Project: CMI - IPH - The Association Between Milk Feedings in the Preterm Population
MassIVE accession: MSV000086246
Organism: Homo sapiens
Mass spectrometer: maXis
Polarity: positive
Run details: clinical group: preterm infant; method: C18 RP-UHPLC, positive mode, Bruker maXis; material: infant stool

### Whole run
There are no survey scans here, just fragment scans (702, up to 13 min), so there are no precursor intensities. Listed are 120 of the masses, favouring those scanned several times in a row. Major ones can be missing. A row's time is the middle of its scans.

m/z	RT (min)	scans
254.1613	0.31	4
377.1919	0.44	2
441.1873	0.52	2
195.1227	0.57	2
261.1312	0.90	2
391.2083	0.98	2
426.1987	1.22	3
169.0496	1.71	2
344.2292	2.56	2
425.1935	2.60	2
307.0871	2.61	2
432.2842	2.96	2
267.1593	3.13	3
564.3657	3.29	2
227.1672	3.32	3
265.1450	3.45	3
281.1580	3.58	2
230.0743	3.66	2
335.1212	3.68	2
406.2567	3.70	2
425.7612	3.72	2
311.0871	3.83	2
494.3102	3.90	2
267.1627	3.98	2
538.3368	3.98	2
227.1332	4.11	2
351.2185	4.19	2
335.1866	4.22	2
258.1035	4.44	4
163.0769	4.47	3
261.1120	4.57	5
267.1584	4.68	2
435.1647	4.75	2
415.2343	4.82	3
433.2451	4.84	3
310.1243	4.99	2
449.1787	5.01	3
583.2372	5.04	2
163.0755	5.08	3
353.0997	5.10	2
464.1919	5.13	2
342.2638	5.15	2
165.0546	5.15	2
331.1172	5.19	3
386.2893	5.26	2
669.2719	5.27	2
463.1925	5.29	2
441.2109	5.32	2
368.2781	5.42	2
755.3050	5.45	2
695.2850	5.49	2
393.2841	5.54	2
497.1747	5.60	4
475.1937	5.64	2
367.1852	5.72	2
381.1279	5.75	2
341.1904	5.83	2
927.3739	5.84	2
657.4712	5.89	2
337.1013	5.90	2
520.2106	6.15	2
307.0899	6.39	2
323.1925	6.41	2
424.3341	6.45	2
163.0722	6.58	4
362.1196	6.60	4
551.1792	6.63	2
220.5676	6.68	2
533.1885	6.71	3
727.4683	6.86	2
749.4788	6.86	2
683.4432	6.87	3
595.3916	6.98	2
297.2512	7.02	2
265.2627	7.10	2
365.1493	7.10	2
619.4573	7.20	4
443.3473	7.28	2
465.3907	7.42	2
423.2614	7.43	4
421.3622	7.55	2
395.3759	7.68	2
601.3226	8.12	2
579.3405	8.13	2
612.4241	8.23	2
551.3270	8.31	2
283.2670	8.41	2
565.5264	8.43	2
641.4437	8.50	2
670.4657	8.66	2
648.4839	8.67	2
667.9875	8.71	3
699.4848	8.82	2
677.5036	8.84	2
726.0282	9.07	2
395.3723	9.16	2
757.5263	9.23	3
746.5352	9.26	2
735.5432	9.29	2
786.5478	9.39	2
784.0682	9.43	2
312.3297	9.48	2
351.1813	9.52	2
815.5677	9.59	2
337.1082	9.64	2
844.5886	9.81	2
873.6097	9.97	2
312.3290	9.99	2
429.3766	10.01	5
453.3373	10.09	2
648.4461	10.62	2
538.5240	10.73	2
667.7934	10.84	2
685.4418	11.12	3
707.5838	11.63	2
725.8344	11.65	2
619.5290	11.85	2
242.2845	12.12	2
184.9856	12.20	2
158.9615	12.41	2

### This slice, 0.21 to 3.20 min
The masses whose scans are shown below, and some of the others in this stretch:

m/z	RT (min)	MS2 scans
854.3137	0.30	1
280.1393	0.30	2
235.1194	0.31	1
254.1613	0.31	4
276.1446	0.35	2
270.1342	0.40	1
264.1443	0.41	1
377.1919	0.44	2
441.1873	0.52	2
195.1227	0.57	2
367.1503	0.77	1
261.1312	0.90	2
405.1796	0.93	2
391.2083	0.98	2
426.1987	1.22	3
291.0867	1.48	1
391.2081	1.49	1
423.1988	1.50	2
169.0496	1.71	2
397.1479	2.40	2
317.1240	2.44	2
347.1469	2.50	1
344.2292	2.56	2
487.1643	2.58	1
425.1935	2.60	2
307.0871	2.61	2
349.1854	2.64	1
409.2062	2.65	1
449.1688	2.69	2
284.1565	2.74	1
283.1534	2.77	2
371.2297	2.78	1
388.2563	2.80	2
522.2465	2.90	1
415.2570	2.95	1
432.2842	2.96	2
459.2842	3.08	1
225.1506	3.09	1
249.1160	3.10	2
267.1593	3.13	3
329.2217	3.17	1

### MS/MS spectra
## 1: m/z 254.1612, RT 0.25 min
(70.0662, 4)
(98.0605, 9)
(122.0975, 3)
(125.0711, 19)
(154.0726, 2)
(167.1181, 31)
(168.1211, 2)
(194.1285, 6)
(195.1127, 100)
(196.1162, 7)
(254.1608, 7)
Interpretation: [M+H]+ of C11H19N5O2; a weak lead is Verpacamide A, NC(N)=NCCCC1NC(=O)C2CCCN2C1=O or something close to it. Confidence 0.68. Likely class: Carboxylic acids and derivatives.
Peak formulas, by exact mass: m/z 98.0605 C5H8NO+; m/z 125.0711 C6H9N2O+; m/z 167.1181 C9H15N2O+; m/z 194.1285 C10H16N3O+; m/z 195.1127 C10H15N2O2+; m/z 254.1608 C11H20N5O2+ (precursor)

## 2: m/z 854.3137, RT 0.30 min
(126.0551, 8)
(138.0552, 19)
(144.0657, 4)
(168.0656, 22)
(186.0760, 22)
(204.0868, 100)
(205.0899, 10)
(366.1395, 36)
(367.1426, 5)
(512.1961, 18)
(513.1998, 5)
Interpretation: C32H56NO25+; most likely C32H55NO25 as [M+H]+. No structure assigned. Confidence 0.96. Likely class: Organooxygen compounds.
Chance of each structure for C32H55NO25 [M+H]+: CC(=O)NC1C(OC2C(O)C(CO)OC(OC3C(CO)OC(O)C(O)C3O)C2O)OC(CO)C(OC2OC(C)C(O)C(O)C2O)C1OC1OC(CO)C(O)C(O)C1O: 0.05; Glycan LNFP III, CC(=O)NC1C(OC2C(O)C(CO)OC(OC3C(CO)OC(O)C(O)C3O)C2O)OC(CO)C(OC2OC(CO)C(O)C(O)C2O)C1OC1OC(C)C(O)C(O)C1O: 0.05; CC(=O)NC1C(OC2C(CO)OC(OC3C(CO)OC(O)C(O)C3O)C(O)C2O)OC(CO)C(OC2OC(CO)C(O)C(O)C2O)C1OC1OC(C)C(O)C(O)C1O: 0.04; Lacto-N-fucopentaose-2, CC(=O)NC1C(OC2C(O)C(CO)OC(OC(C(O)CO)C(O)C(O)C=O)C2O)OC(CO)C(OC2OC(C)C(O)C(O)C2O)C1OC1OC(CO)C(O)C(O)C1O: 0.04; other: 0.82
Peak formulas, by exact mass: m/z 126.0551 C6H8NO2+; m/z 138.0552 C7H8NO2+; m/z 168.0656 C8H10NO3+; m/z 186.0760 C8H12NO4+; m/z 204.0868 C8H14NO5+; m/z 366.1395 C14H24NO10+

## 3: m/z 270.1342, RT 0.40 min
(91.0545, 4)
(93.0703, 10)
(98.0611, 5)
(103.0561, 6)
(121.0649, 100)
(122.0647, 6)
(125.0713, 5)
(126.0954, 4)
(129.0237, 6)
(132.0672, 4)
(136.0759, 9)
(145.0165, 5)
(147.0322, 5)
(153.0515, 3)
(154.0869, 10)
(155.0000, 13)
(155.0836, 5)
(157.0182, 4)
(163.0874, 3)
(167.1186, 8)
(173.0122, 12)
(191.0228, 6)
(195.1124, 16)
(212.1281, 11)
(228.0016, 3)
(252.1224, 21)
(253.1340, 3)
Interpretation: Best ion formula, uncertain: C13H20NO5+. Confidence 0.57.
Peak formulas, by exact mass: m/z 93.0703 C7H9+; m/z 98.0611 C5H8NO+; m/z 121.0649 C8H9O+; m/z 136.0759 C8H10NO+; m/z 154.0869 C8H12NO2+; m/z 212.1281 C11H18NO3+; m/z 252.1224 C13H18NO4+

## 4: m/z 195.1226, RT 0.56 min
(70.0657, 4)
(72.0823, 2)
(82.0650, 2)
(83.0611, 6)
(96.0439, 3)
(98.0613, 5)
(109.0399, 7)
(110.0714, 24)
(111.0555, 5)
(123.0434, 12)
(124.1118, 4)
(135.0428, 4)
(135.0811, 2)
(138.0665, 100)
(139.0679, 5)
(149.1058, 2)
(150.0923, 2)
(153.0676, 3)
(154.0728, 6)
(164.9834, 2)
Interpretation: Best ion formula, uncertain: C8H19O5+. This spectrum alone may not be enough to confirm it.

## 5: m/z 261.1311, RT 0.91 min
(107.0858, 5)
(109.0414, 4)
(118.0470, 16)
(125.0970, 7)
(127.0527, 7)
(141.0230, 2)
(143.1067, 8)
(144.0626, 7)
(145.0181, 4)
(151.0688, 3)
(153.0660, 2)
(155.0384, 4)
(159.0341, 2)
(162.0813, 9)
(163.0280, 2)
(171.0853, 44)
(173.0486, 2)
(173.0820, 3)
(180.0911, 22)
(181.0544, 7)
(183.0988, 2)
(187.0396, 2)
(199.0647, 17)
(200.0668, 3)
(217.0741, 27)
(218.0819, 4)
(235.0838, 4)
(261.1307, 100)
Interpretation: By mass alone: 125.0970 C8H13O+, 107.0858 C8H11+. No formula scored well. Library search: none.

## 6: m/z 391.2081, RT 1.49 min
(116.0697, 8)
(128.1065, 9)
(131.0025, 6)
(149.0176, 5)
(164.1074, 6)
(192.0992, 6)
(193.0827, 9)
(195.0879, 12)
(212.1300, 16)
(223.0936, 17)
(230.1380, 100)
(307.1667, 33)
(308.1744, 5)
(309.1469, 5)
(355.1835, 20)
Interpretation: C17H31N2O8+; most likely C17H30N2O8 as [M+H]+. No structure assigned. Confidence 0.88. Likely class: Carboxylic acids and derivatives.
Chance of each structure for C17H30N2O8 [M+H]+: CC(C)CC(NCC(=O)C(O)C(O)C(O)CO)C(=O)N1CCCC1C(=O)O (in silico): 0.17; CCC(C)C(NCC(=O)C(O)C(O)C(O)CO)C(=O)N1CCCC1C(=O)O (in silico): 0.03; other: 0.80
Peak formulas, by exact mass: m/z 128.1065 C7H14NO+; m/z 164.1074 C10H14NO+; m/z 193.0827 C6H13N2O5+; m/z 195.0879 C7H15O6+; m/z 212.1300 C11H18NO3+; m/z 223.0936 C7H15N2O6+; m/z 230.1380 C11H20NO4+; m/z 307.1667 C16H23N2O4+; m/z 309.1469 C15H21N2O5+

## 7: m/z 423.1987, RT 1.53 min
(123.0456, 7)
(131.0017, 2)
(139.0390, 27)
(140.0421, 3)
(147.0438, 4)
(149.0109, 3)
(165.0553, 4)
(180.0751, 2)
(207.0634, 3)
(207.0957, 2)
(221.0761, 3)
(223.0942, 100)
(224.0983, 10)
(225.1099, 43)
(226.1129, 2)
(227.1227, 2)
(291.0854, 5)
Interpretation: Best ion formula, uncertain: C20H32NaO8+. Confidence 0.86. Likely class: Macrolides and analogues.
Peak formulas, by exact mass: m/z 123.0456 C7H7O2+; m/z 139.0390 C7H7O3+; m/z 165.0553 C9H9O3+; m/z 223.0942 C10H16NaO4+; m/z 225.1099 C10H18NaO4+; m/z 291.0854 C13H16NaO6+

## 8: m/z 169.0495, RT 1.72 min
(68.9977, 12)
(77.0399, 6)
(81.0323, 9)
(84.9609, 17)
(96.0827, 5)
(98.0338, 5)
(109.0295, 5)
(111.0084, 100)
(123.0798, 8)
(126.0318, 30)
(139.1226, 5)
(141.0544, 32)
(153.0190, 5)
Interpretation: Tentatively 2,6-Dimethoxyquinone, COC1=CC(=O)C=C(OC)C1=O (C8H8O4, [M+H]+). Confidence 0.59. Likely class: Organooxygen compounds.
Chance of each structure for C8H8O4 [M+H]+: 2,6-Dimethoxyquinone, COC1=CC(=O)C=C(OC)C1=O: 0.59; 2,5-Dimethoxy-1,4-benzoquinone, COC1=CC(=O)C(OC)=CC1=O: 0.14; 4,5-dimethoxycyclohexa-3,5-diene-1,2-dione, COC1=CC(=O)C(=O)C=C1OC: 0.05; 3,5-dimethoxycyclohexa-3,5-diene-1,2-dione, COC1=CC(=O)C(=O)C(OC)=C1: 0.04; other: 0.18
Peak formulas, by exact mass: m/z 68.9977 C3HO2+; m/z 77.0399 C6H5+; m/z 109.0295 C6H5O2+; m/z 111.0084 C5H3O3+; m/z 126.0318 C6H6O3+•; m/z 141.0544 C7H9O3+; m/z 153.0190 C7H5O4+

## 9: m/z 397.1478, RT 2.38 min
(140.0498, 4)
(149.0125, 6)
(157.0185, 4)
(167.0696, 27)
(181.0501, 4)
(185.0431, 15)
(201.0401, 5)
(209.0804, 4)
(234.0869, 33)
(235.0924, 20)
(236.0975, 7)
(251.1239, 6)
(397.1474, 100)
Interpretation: [M+Na]+ of C17H26O9; a weak lead is Dihydrosyringin, COc1cc(CCCO)cc(OC)c1OC1OC(CO)C(O)C(O)C1O or something close to it. Confidence 0.50.
Chance of each structure for C17H26O9 [M+Na]+: Dihydrosyringin, COc1cc(CCCO)cc(OC)c1OC1OC(CO)C(O)C(O)C1O: 0.41; other: 0.59
Peak formulas, by exact mass: m/z 167.0696 C7H12NaO3+; m/z 181.0501 C9H9O4+; m/z 185.0431 C6H10NaO5+; m/z 201.0401 C8H9O6+; m/z 234.0869 C11H15NaO4+•; m/z 397.1474 C17H26NaO9+ (precursor)

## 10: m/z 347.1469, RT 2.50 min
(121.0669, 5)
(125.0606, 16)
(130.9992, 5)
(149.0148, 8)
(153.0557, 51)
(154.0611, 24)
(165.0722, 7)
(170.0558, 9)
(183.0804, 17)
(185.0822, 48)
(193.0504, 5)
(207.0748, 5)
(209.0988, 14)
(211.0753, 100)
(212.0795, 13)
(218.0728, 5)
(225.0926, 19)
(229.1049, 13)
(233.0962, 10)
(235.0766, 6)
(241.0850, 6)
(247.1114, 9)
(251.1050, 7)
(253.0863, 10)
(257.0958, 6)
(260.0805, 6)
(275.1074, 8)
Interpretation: By mass alone: 170.0558 C6H8N3O3+, 153.0557 C8H9O3+, 125.0606 C7H9O2+. No formula scored well. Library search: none.

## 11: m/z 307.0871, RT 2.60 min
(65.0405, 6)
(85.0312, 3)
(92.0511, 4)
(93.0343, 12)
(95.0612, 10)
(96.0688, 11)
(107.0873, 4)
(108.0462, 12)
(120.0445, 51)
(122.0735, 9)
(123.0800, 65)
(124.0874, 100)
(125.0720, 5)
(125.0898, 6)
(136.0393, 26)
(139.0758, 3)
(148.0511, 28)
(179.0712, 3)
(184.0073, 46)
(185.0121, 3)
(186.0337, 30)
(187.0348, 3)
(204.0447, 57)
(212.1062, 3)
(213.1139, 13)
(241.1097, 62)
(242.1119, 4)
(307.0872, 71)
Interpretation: [M+H]+ of C13H14N4O3S, probably Cc1cc(C)nc(NS(=O)(=O)c2ccc(NC=O)cc2)n1. Confidence 0.72. Likely class: Benzene and substituted derivatives.
Chance of each structure for C13H14N4O3S [M+H]+: Cc1cc(C)nc(NS(=O)(=O)c2ccc(NC=O)cc2)n1: 0.72; other: 0.28
Peak formulas, by exact mass: m/z 93.0343 C6H5O+; m/z 95.0612 C5H7N2+; m/z 120.0445 C7H6NO+ (*c1ccc(NC=O)cc1); m/z 123.0800 C8H11O+; m/z 124.0874 C6H10N3+ (*Nc1nc(C)cc(C)n1); m/z 125.0720 C6H9N2O+; m/z 136.0393 C7H6NO2+; m/z 148.0511 C7H6N3O+; m/z 184.0073 C7H6NO3S+ (*S(=O)(=O)c1ccc(NC=O)cc1); m/z 186.0337 C6H8N3O2S+ (*S(=O)(=O)Nc1nc(C)cc(C)n1); m/z 204.0447 C6H10N3O3S+; m/z 213.1139 C12H13N4+; m/z 241.1097 C13H13N4O+; m/z 307.0872 C13H15N4O3S+ (precursor)

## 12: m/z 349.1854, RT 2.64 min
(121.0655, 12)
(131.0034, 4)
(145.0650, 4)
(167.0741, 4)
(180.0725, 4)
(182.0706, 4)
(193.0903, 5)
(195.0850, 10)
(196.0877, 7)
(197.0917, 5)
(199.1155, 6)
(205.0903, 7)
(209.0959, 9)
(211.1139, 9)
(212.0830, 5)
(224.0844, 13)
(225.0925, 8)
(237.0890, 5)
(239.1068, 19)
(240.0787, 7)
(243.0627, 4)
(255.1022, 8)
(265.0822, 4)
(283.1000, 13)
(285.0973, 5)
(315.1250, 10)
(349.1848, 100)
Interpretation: Best ion formula, uncertain: C14H30NaO8+. This ion alone may not settle the call.

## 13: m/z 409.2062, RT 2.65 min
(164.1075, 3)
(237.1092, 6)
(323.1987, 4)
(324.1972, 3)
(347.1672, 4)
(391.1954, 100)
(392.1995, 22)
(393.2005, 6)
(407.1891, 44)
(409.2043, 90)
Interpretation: Losses from the precursor: H2O to 391.1954. Tentative formulas, best first: C23H26FN4O2+, score 0.48. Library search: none.

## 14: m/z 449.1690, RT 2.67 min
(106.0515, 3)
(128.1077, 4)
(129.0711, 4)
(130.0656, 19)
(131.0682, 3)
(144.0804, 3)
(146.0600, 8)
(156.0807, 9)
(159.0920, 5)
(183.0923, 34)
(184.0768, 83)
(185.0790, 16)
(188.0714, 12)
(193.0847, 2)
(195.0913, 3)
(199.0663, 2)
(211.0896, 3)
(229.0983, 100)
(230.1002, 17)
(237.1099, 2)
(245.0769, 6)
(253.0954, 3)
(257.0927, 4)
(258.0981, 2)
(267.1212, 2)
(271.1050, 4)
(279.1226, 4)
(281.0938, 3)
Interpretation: By mass alone: 159.0920 C10H11N2+, 156.0807 C11H10N+, 130.0656 C9H8N+. Often a marker: 130.0656 (indole methylene); isomers are possible. No formula scored well. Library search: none.

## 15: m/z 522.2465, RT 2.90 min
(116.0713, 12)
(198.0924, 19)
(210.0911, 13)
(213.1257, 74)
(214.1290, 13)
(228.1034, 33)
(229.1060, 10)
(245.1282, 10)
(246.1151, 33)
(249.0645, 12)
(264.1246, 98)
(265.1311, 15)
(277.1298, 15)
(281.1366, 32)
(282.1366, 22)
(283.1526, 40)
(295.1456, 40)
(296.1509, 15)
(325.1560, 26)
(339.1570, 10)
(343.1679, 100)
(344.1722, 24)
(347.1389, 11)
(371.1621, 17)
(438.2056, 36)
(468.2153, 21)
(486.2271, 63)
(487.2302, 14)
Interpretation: C25H36N3O9+; most likely C25H35N3O9 as [M+H]+. No structure assigned. Confidence 0.85. Likely class: Carboxylic acids and derivatives. A better scan would help confirm this.
Chance of each structure for C25H35N3O9 [M+H]+: O=C(CNC(Cc1ccccc1)C(=O)N1CCCC1C(=O)N1CCCC1C(=O)O)C(O)C(O)C(O)CO (in silico): 0.12; O=C(O)C1CCCN1C(=O)C1CCCN1C(=O)C(Cc1ccccc1)NCC1(O)OC(CO)C(O)C1O (in silico): 0.03; other: 0.85
Peak formulas, by exact mass: m/z 116.0713 C5H10NO2+; m/z 198.0924 C13H12NO+; m/z 210.0911 C14H12NO+; m/z 213.1257 C13H15N3+•; m/z 228.1034 C14H14NO2+; m/z 245.1282 C14H17N2O2+; m/z 246.1151 C17H14N2+•; m/z 249.0645 C12H11NO5+•; m/z 264.1246 C14H18NO4+; m/z 265.1311 C14H19NO4+•; m/z 277.1298 C12H21O7+; m/z 281.1366 C10H21N2O7+; m/z 282.1366 C17H18N2O2+•; m/z 283.1526 C10H23N2O7+; m/z 295.1456 C18H19N2O2+; m/z 325.1560 C19H21N2O3+; m/z 339.1570 C16H23N2O6+; m/z 343.1679 C19H23N2O4+; m/z 347.1389 C18H21NO6+•; m/z 371.1621 C20H23N2O5+; m/z 438.2056 C24H28N3O5+; m/z 468.2153 C25H30N3O6+; m/z 486.2271 C25H32N3O7+

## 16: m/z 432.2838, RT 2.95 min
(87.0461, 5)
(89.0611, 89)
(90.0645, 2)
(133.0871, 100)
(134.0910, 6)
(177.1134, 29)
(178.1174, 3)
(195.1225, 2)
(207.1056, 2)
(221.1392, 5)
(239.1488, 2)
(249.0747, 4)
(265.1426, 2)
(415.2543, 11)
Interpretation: [M+NH4]+ of C18H38O10, probably Nonaethylene glycol, OCCOCCOCCOCCOCCOCCOCCOCCOCCO. Confidence 0.87. Likely class: Organooxygen compounds.
Chance of each structure for C18H38O10 [M+NH4]+: Nonaethylene glycol, OCCOCCOCCOCCOCCOCCOCCOCCOCCO: 0.87; other: 0.13
Peak formulas, by exact mass: m/z 133.0871 C6H13O3+ (*CCOCCOCCO); m/z 177.1134 C8H17O4+ (*CCOCCOCCOCCO); m/z 221.1392 C10H21O5+ (*CCOCCOCCOCCOCCO); m/z 415.2543 C18H39O10+

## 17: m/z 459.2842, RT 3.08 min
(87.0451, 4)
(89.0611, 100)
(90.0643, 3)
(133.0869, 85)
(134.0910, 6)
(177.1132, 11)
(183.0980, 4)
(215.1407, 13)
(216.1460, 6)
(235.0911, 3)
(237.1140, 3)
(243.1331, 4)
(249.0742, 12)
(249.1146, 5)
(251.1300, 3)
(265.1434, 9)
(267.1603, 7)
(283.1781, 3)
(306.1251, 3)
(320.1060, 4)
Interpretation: By mass alone: 133.0869 C6H13O3+, 89.0611 C4H9O2+. Often a marker: 133.0869 (polyethylene glycol unit), 89.0611 (polyethylene glycol unit); isomers are possible. No formula scored well. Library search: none.

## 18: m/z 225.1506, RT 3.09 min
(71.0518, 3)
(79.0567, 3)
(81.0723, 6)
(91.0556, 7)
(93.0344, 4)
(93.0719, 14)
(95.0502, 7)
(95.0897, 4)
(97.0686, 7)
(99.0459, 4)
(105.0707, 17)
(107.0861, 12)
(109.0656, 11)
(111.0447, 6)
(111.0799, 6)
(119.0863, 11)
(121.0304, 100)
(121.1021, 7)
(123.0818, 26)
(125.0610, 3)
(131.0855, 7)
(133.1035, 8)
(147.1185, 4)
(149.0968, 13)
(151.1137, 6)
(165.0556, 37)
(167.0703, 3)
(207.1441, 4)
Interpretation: C13H21O3+; most likely C13H20O3 as [M+H]+. No structure assigned. Much of the strong signal is not assigned to this ion.

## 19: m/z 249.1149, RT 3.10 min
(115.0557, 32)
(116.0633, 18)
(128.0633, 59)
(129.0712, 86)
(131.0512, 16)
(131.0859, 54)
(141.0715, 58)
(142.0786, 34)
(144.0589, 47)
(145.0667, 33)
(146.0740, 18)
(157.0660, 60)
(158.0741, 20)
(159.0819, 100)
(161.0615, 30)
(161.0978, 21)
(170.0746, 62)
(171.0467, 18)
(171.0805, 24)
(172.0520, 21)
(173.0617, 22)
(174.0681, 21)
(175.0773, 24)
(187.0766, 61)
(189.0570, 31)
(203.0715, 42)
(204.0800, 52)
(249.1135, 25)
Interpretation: Tentative formulas, best first: C14H18ClN2+, score 0.76. If right, neutral C14H17ClN2, [M+H]+. Under C14H18ClN2+: fragment formulas: 170.0746 C9H13ClN+, 158.0741 C8H13ClN+, 146.0740 C7H13ClN+, 144.0589 C7H11ClN+, 131.0859 C10H11+, 129.0712 C10H9+, 115.0557 C9H7+. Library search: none.

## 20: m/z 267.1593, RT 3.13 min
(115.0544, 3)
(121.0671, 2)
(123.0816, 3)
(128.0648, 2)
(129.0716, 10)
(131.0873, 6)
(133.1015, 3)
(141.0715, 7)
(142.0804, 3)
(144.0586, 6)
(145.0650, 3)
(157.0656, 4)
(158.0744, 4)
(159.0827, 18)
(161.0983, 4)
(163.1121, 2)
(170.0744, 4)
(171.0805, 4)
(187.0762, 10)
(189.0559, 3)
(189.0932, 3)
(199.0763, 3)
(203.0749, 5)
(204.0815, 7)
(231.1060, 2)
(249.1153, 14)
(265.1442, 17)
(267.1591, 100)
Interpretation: Best ion formula, uncertain: C15H23O4+.

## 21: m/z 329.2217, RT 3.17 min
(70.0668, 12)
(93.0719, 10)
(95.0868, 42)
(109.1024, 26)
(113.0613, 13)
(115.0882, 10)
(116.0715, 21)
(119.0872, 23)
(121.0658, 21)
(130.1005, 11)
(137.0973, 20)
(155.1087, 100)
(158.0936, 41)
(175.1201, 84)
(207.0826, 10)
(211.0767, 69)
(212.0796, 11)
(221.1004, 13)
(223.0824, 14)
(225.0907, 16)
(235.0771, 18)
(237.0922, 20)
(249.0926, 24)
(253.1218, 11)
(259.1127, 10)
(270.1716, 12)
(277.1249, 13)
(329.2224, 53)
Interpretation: By mass alone: 137.0973 C9H13O+, 121.0658 C8H9O+, 116.0715 C5H10NO2+, 109.1024 C8H13+, 95.0868 C7H11+. No formula scored well. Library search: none.

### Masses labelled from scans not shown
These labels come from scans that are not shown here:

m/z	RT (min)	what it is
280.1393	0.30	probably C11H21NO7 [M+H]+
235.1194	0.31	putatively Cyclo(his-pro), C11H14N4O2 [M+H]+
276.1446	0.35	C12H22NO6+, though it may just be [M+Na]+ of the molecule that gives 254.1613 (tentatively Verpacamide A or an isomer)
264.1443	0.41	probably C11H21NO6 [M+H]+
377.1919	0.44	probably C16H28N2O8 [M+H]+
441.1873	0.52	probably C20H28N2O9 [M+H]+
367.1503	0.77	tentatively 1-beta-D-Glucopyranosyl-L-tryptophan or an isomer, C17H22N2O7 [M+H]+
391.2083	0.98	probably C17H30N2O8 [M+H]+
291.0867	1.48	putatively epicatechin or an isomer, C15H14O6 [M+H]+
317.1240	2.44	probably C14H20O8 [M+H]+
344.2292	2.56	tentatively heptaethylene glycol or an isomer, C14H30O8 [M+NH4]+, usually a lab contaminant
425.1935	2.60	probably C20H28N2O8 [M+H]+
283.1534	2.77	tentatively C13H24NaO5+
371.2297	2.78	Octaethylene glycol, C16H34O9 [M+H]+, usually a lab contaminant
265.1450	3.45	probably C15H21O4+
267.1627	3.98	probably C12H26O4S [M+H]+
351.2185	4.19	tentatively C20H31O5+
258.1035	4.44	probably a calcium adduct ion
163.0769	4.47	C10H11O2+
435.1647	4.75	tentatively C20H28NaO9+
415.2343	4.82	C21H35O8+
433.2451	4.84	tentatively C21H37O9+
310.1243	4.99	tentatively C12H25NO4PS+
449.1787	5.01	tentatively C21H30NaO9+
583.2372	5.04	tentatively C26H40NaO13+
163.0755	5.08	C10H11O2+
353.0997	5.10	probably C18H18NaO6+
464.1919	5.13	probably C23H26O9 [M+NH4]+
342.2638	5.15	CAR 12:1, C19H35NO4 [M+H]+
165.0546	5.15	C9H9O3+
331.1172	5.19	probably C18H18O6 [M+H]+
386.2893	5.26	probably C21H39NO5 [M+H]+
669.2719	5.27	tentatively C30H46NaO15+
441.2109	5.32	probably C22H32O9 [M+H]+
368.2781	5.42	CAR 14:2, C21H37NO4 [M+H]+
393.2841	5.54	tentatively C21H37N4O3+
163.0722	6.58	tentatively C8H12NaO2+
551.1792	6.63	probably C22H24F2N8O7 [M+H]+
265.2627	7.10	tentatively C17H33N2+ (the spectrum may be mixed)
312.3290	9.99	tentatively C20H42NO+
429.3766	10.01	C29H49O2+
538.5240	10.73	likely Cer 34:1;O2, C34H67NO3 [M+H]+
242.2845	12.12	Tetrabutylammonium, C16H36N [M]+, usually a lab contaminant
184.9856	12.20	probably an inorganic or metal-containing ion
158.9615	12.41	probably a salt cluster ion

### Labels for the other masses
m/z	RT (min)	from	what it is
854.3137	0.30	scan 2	probably C32H55NO25 [M+H]+
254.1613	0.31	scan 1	tentatively Verpacamide A or an isomer, C11H19N5O2 [M+H]+
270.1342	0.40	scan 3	tentatively C13H20NO5+
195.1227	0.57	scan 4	tentatively C8H19O5+
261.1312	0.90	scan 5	unlabelled
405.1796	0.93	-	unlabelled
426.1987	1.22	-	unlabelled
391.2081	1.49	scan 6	probably C17H30N2O8 [M+H]+
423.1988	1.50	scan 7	tentatively C20H32NaO8+
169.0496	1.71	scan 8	tentatively 2,6-Dimethoxyquinone, C8H8O4 [M+H]+
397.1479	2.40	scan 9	tentatively Dihydrosyringin or an isomer, C17H26O9 [M+Na]+
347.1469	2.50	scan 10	unlabelled
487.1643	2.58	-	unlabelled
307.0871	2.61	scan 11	likely Cc1cc(C)nc(NS(=O)(=O)c2ccc(NC=O)cc2)n1, C13H14N4O3S [M+H]+
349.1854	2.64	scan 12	tentatively C14H30NaO8+
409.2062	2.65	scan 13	unlabelled
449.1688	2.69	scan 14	unlabelled
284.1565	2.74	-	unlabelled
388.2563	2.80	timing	probably [M+NH4]+ of the molecule that gives 371.2297 (Octaethylene glycol), usually a lab contaminant
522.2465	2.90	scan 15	probably C25H35N3O9 [M+H]+
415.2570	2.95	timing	probably [M+H]+ of the molecule that gives 432.2842 (likely Nonaethylene glycol), usually a lab contaminant
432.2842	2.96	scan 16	likely Nonaethylene glycol, C18H38O10 [M+NH4]+, usually a lab contaminant
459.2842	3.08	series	likely a PEG-type polymer or detergent, one of a series 44.026 Da apart in neutral mass
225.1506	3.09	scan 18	probably C13H20O3 [M+H]+ (the spectrum may be mixed)
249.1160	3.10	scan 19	unlabelled
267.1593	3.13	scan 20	tentatively C15H23O4+
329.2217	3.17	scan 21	unlabelled
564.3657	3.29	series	likely a PEG-type polymer or detergent, one of a series 44.026 Da apart in neutral mass
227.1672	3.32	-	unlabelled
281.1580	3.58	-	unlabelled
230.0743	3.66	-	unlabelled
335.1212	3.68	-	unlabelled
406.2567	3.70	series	likely a PEG-type polymer or detergent, one of a series 44.026 Da apart in neutral mass
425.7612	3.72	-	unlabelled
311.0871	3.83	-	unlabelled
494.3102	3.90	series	likely a PEG-type polymer or detergent, one of a series 44.026 Da apart in neutral mass
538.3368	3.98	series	likely a PEG-type polymer or detergent, one of a series 44.026 Da apart in neutral mass
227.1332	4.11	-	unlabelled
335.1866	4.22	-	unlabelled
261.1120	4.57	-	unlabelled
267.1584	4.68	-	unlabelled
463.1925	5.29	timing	probably [M+Na]+ of the molecule that gives 441.2109 (C22H32O9)
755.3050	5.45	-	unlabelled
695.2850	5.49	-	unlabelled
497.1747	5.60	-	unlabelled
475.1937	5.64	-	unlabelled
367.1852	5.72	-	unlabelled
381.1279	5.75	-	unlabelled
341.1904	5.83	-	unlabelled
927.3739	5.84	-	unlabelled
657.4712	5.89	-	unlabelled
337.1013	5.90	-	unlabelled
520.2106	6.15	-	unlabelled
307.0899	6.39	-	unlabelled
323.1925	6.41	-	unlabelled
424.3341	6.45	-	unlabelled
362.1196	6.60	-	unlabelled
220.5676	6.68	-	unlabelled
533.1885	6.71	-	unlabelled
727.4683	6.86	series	likely a PEG-type polymer or detergent, one of a series 44.026 Da apart in neutral mass
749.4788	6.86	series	likely a PEG-type polymer or detergent, one of a series 44.026 Da apart in neutral mass
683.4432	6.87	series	likely a PEG-type polymer or detergent, one of a series 44.026 Da apart in neutral mass
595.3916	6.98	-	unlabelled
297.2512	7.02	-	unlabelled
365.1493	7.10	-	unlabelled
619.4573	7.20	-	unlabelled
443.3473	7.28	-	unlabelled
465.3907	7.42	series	likely a PEG-type polymer or detergent, one of a series 44.026 Da apart in neutral mass
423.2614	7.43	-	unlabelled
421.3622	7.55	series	likely a PEG-type polymer or detergent, one of a series 44.026 Da apart in neutral mass
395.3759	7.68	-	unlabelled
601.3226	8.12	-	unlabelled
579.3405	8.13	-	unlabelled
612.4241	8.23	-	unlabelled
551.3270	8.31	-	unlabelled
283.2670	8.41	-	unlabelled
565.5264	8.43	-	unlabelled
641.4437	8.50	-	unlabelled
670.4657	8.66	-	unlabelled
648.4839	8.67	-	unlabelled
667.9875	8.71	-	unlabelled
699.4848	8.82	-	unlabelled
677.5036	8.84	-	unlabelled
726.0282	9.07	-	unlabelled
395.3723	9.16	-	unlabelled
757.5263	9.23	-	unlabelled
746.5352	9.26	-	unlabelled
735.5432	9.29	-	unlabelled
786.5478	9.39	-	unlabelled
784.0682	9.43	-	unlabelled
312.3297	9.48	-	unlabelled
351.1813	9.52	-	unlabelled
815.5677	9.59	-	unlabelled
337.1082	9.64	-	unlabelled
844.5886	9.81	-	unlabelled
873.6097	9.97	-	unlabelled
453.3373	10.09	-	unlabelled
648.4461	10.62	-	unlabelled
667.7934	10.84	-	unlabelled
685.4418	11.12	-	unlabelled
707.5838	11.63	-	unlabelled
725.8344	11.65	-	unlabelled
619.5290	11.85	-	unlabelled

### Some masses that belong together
- At 2.78 min, 2 masses probably come from one molecule, Octaethylene glycol (C16H34O9), usually a lab contaminant: 371.2297 [M+H]+ and 388.2563 [M+NH4]+.
- At 2.96 min, 2 masses probably come from one molecule, likely Nonaethylene glycol (C18H38O10), usually a lab contaminant: 432.2842 [M+NH4]+ and 415.2570 [M+H]+.
- At 5.32 min, 2 masses probably come from one molecule, C22H32O9: 441.2109 [M+H]+ and 463.1925 [M+Na]+.